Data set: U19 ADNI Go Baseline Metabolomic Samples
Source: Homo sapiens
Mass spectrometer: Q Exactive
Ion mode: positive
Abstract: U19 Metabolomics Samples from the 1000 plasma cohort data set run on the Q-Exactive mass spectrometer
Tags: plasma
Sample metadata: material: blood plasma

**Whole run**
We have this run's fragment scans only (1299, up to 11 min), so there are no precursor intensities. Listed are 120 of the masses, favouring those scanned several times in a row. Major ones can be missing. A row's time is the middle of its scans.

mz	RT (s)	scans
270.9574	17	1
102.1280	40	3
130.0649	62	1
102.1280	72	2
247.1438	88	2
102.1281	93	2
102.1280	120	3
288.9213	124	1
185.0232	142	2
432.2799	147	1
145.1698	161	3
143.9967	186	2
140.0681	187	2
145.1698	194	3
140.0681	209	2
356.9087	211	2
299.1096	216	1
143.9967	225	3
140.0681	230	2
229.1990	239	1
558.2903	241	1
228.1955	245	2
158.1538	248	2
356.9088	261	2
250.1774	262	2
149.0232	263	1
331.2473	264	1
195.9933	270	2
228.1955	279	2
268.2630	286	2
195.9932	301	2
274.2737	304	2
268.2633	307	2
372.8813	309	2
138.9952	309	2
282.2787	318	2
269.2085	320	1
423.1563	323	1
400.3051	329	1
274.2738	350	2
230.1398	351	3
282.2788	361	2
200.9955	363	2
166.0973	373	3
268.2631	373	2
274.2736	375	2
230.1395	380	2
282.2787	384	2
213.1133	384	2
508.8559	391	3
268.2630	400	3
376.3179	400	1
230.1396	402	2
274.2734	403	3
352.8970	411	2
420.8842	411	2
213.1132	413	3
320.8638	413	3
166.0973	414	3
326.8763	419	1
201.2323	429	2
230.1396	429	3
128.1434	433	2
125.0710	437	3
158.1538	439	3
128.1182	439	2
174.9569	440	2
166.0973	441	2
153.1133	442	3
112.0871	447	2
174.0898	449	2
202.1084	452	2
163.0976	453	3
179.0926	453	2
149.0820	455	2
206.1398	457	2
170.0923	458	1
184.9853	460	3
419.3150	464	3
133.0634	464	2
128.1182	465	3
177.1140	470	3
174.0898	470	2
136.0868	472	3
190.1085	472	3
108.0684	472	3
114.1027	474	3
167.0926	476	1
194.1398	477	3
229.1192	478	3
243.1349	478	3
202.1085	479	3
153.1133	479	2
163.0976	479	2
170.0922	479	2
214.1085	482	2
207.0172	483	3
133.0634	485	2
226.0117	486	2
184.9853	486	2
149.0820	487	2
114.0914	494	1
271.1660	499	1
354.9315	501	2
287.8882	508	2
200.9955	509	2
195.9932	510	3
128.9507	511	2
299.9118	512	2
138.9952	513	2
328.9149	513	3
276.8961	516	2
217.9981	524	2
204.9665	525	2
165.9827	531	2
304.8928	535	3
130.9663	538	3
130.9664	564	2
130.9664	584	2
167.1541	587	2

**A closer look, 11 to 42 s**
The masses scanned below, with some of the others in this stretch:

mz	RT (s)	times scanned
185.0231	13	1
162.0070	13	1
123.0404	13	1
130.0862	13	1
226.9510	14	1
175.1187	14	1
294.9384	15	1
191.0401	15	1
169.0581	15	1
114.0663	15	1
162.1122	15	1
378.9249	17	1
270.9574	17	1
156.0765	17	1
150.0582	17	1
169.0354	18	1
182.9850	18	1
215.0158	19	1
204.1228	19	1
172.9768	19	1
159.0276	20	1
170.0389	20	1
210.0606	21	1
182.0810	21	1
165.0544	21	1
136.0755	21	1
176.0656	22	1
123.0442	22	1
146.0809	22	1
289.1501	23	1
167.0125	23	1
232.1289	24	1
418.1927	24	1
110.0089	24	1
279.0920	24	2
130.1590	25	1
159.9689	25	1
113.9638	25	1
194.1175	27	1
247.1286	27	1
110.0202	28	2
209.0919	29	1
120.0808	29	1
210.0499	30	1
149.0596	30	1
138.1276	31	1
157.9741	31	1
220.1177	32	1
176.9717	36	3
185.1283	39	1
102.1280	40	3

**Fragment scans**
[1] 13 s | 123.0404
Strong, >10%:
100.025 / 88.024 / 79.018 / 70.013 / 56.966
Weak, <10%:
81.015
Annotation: Probably not a sample metabolite as such: magnesium adduct ion, MgC4H7N2O+. A better scan would help confirm this. (p = 0.85)

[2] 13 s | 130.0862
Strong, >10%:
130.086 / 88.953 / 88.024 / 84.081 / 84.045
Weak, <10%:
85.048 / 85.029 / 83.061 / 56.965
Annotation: Losses from the precursor: CH2O2 to 84.081, C2H6O to 84.045. Likely formula C6H11NO2 ([M+H]+, ion C6H12NO2+). A better scan would help confirm this. (p = 0.91).
Possible structures for C6H11NO2 [M+H]+ (probability):
  Pipecolic acid, O=C(O)C1CCCCN1: 32%
  2-(prop-1-en-2-ylamino)propanoic acid, C=C(C)NC(C)C(=O)O: 7%
  something else: 61%

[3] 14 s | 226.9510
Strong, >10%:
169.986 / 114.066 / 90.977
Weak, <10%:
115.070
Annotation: Reads as salt cluster ion. (p = 0.80)

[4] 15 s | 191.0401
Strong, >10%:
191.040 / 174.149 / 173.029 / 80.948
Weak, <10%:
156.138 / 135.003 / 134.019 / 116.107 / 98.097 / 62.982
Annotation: Losses from the precursor: H2O to 173.029.

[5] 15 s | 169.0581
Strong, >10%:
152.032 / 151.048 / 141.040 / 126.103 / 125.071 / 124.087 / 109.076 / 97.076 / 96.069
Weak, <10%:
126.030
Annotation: Losses from the precursor: NH3 to 152.032, H2O to 151.048. Composition C5H10N2NaO3+; not identified further.

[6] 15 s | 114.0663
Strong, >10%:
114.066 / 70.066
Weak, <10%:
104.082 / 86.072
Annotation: Losses from the precursor: CO to 86.072. Composition C4H8N3O+; not identified further.

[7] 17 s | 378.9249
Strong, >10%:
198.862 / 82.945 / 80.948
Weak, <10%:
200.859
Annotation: Reads as inorganic or metal-containing ion. (p = 0.80)

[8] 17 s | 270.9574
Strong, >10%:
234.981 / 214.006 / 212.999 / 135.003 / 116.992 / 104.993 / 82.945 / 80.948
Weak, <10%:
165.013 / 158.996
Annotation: Reads as inorganic or metal-containing ion. A better scan would help confirm this. (p = 0.78)

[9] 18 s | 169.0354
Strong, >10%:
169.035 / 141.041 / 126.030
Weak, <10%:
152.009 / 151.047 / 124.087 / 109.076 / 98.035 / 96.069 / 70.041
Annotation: Losses from the precursor: NH3 to 152.009, CO to 141.041, HNCO to 126.030. [M+H]+ of C5H4N4O3, probably Uric acid, O=c1[nH]c(=O)c2[nH]c(O)nc2[nH]1. (p = 0.85).
Possible structures for C5H4N4O3 [M+H]+ (probability):
  Uric acid, O=c1[nH]c(=O)c2[nH]c(O)nc2[nH]1: 85%
  2,4-dihydro-1H-pyrazolo[4,3-d]pyrimidine-3,5,7-trione, O=c1[nH]c(=O)c2[nH][nH]c(=O)c2[nH]1: 4%
  something else: 11%

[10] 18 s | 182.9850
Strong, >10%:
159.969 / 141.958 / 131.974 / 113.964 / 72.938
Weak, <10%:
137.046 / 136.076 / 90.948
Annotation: Reads as inorganic or metal-containing ion. (p = 0.80)

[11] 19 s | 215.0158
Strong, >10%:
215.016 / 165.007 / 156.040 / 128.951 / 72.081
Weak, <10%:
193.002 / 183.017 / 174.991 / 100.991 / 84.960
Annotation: Tentative composition C6H8NaO7+. A better scan would help confirm this.

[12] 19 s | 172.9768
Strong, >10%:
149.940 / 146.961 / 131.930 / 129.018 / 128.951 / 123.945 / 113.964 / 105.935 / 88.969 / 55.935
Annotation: Reads as inorganic or metal-containing ion. (p = 0.80)

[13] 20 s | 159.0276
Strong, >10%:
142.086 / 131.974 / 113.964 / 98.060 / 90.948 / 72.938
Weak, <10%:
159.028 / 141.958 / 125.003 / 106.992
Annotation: Reads as inorganic or metal-containing ion. A better scan would help confirm this. (p = 0.78)

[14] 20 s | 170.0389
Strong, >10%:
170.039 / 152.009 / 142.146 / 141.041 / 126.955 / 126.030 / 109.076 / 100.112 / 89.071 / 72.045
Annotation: Composition C5H5N4O3+; not identified further. The selected precursor is its M+1 isotope peak.

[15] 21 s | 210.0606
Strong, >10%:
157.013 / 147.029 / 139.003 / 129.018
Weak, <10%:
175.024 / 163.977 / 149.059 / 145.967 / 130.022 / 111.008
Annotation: Citric acid, O=C(O)CC(O)(CC(=O)O)C(=O)O; C6H8O7, [M+NH4]+. No standard was run. (p = 0.91). Class: Carboxylic acids and derivatives.
Possible structures for C6H8O7 [M+NH4]+ (probability):
  Citric acid, O=C(O)CC(O)(CC(=O)O)C(=O)O: 91%
  something else: 9%

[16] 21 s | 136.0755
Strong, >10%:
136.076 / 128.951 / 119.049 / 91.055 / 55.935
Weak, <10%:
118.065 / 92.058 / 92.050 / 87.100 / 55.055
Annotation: Losses from the precursor: NH3 to 119.049, CH3NO to 91.055. Composition C8H10NO+; not identified further. A better scan would help confirm this. (p = 0.98)

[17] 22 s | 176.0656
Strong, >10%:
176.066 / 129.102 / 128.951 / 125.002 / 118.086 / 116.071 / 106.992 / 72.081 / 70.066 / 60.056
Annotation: Unassigned.

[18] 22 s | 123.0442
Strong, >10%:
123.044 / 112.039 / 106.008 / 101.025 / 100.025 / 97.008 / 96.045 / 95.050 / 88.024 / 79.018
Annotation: Losses from the precursor: CO to 95.050. Tentative composition C7H7O2+.

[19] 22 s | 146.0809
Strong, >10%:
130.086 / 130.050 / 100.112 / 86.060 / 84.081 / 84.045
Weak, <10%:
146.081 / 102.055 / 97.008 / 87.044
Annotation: Losses from the precursor: C2H4O2 to 86.060. [M+H]+ of C6H11NO3, probably 4-acetamidobutanoate, CC(=O)NCCCC(=O)O. (p = 0.82). Class: Carboxylic acids and derivatives.
Possible structures for C6H11NO3 [M+H]+ (probability):
  4-acetamidobutanoate, CC(=O)NCCCC(=O)O: 82%
  something else: 18%

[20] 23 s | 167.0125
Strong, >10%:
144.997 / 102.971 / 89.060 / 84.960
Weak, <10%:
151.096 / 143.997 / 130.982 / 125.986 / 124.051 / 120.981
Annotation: Reads as inorganic or metal-containing ion. (p = 0.80)

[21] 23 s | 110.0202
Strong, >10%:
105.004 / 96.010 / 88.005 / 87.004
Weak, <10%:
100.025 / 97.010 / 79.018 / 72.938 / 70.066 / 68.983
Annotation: Reads as inorganic or metal-containing ion. (p = 0.91)

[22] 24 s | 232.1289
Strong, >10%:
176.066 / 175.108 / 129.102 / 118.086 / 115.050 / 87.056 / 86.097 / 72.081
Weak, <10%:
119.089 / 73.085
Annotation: Losses from the precursor: C4H8 to 176.066. Tentatively Gly-Gly-Val, CC(C)C(NC(=O)CNC(=O)CN)C(=O)O or a related isomer (C9H17N3O4, [M+H]+). (p = 0.65) Class: Carboxylic acids and derivatives.

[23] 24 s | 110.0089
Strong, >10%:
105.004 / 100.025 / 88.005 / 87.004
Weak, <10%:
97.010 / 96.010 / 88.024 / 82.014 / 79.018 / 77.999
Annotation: Probably not a sample metabolite as such: magnesium adduct ion, MgC3H4NO2+. (p = 0.94)

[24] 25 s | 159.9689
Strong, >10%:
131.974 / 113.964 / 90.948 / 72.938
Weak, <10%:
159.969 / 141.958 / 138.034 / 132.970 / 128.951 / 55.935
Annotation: Reads as inorganic or metal-containing ion. (p = 0.80)

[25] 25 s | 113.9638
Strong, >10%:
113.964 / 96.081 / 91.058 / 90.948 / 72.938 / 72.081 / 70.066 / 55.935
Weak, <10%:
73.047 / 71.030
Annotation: Probably not a sample metabolite as such: iron adduct ion, FeC2H4NO+. (p = 0.97)

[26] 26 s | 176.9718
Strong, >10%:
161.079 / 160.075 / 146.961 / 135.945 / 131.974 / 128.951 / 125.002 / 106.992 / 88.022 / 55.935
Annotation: Probably not a sample metabolite as such: iron adduct ion, FeC3H7NO4+. (p = 0.90)

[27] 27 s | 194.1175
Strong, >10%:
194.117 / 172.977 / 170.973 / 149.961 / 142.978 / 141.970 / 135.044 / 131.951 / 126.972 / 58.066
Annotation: Losses from the precursor: C3H9N to 135.044. Composition C11H16NO2+; not identified further. A better scan would help confirm this.

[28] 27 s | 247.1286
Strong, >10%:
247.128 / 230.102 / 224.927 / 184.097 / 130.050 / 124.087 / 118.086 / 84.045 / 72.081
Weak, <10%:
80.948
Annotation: Losses from the precursor: NH3 to 230.102, C5H7NO3 to 118.086. [M+H]+ of C10H18N2O5; best candidate, uncertain: gamma-glutamylvaline, CC(C)C(NC(=O)CCC(N)C(=O)O)C(=O)O. (p = 0.69).
Possible structures for C10H18N2O5 [M+H]+ (probability):
  gamma-glutamylvaline, CC(C)C(NC(=O)CCC(N)C(=O)O)C(=O)O: 69%
  2-amino-5-[[(1S)-1-carboxybutyl]amino]-5-oxopentanoic acid, CCCC(NC(=O)CCC(N)C(=O)O)C(=O)O: 4%
  something else: 27%

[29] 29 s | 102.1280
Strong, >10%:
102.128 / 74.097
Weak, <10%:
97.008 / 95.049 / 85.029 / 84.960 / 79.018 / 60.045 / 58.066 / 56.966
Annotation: Losses from the precursor: C2H4 to 74.097. [M+H]+ of C6H15N; best candidate, uncertain: Triethylamine, CCN(CC)CC.

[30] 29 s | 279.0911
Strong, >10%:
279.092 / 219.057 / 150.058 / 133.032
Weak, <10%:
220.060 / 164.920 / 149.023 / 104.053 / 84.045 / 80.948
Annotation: By mass alone: 84.045 C4H6NO+.

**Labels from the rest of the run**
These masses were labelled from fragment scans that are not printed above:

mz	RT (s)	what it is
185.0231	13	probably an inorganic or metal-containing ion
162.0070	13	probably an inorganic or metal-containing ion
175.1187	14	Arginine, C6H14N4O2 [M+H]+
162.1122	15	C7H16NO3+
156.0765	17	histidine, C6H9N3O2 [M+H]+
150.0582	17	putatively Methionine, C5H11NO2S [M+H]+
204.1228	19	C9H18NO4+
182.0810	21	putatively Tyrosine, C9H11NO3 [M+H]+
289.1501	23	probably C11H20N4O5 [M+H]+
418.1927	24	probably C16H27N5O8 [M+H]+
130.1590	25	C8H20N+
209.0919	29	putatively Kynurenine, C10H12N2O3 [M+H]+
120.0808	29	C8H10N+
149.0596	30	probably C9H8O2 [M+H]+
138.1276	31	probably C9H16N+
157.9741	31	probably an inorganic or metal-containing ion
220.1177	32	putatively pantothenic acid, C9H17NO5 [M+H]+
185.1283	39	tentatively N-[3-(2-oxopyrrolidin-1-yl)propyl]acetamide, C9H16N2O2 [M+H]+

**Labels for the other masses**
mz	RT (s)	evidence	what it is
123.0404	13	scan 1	probably a magnesium adduct ion
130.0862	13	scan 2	probably C6H11NO2 [M+H]+
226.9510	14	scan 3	probably a salt cluster ion
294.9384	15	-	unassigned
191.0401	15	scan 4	unassigned
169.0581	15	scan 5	probably C5H10N2NaO3+
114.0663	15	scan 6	probably C4H8N3O+
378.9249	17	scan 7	probably an inorganic or metal-containing ion
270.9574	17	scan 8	probably an inorganic or metal-containing ion
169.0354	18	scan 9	likely Uric acid, C5H4N4O3 [M+H]+
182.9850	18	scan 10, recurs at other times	probably an inorganic or metal-containing ion (perhaps background, or a peak's tail)
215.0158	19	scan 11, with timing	probably [M+Na]+ of the molecule that gives 210.0606 (Citric acid)
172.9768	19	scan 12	probably an inorganic or metal-containing ion
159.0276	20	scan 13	probably an inorganic or metal-containing ion
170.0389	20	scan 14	perhaps an isotope peak of C5H5N4O3+
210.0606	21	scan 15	Citric acid, C6H8O7 [M+NH4]+
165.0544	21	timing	probably [M+H-NH3]+ of the molecule that gives 182.0810 (putatively Tyrosine)
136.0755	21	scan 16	probably C8H10NO+
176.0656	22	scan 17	unassigned
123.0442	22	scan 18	tentatively C7H7O2+
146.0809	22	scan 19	likely 4-acetamidobutanoate, C6H11NO3 [M+H]+
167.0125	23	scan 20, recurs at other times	probably an inorganic or metal-containing ion (perhaps background, or a peak's tail)
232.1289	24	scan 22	tentatively Gly-Gly-Val or an isomer, C9H17N3O4 [M+H]+
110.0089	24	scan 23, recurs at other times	probably a magnesium adduct ion (perhaps background, or a peak's tail)
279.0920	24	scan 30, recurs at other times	unassigned (perhaps background, or a peak's tail)
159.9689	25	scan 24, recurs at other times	probably an inorganic or metal-containing ion (perhaps background, or a peak's tail)
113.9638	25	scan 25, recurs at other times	probably an iron adduct ion (perhaps background, or a peak's tail)
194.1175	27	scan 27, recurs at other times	probably C11H16NO2+ (perhaps background, or a peak's tail)
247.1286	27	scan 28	tentatively gamma-glutamylvaline, C10H18N2O5 [M+H]+
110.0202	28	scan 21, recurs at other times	probably an inorganic or metal-containing ion (perhaps background, or a peak's tail)
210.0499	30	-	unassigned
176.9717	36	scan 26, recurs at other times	probably an iron adduct ion (perhaps background, or a peak's tail)
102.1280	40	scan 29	tentatively Triethylamine, C6H15N [M+H]+, usually a lab contaminant

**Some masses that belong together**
- At 21 s, 2 masses probably come from one molecule, Citric acid (C6H8O7): 210.0606 [M+NH4]+ and 215.0158 [M+Na]+.
- At 21 s, 2 masses probably come from one molecule, putatively Tyrosine (C9H11NO3): 182.0810 [M+H]+ and 165.0544 [M+H-NH3]+.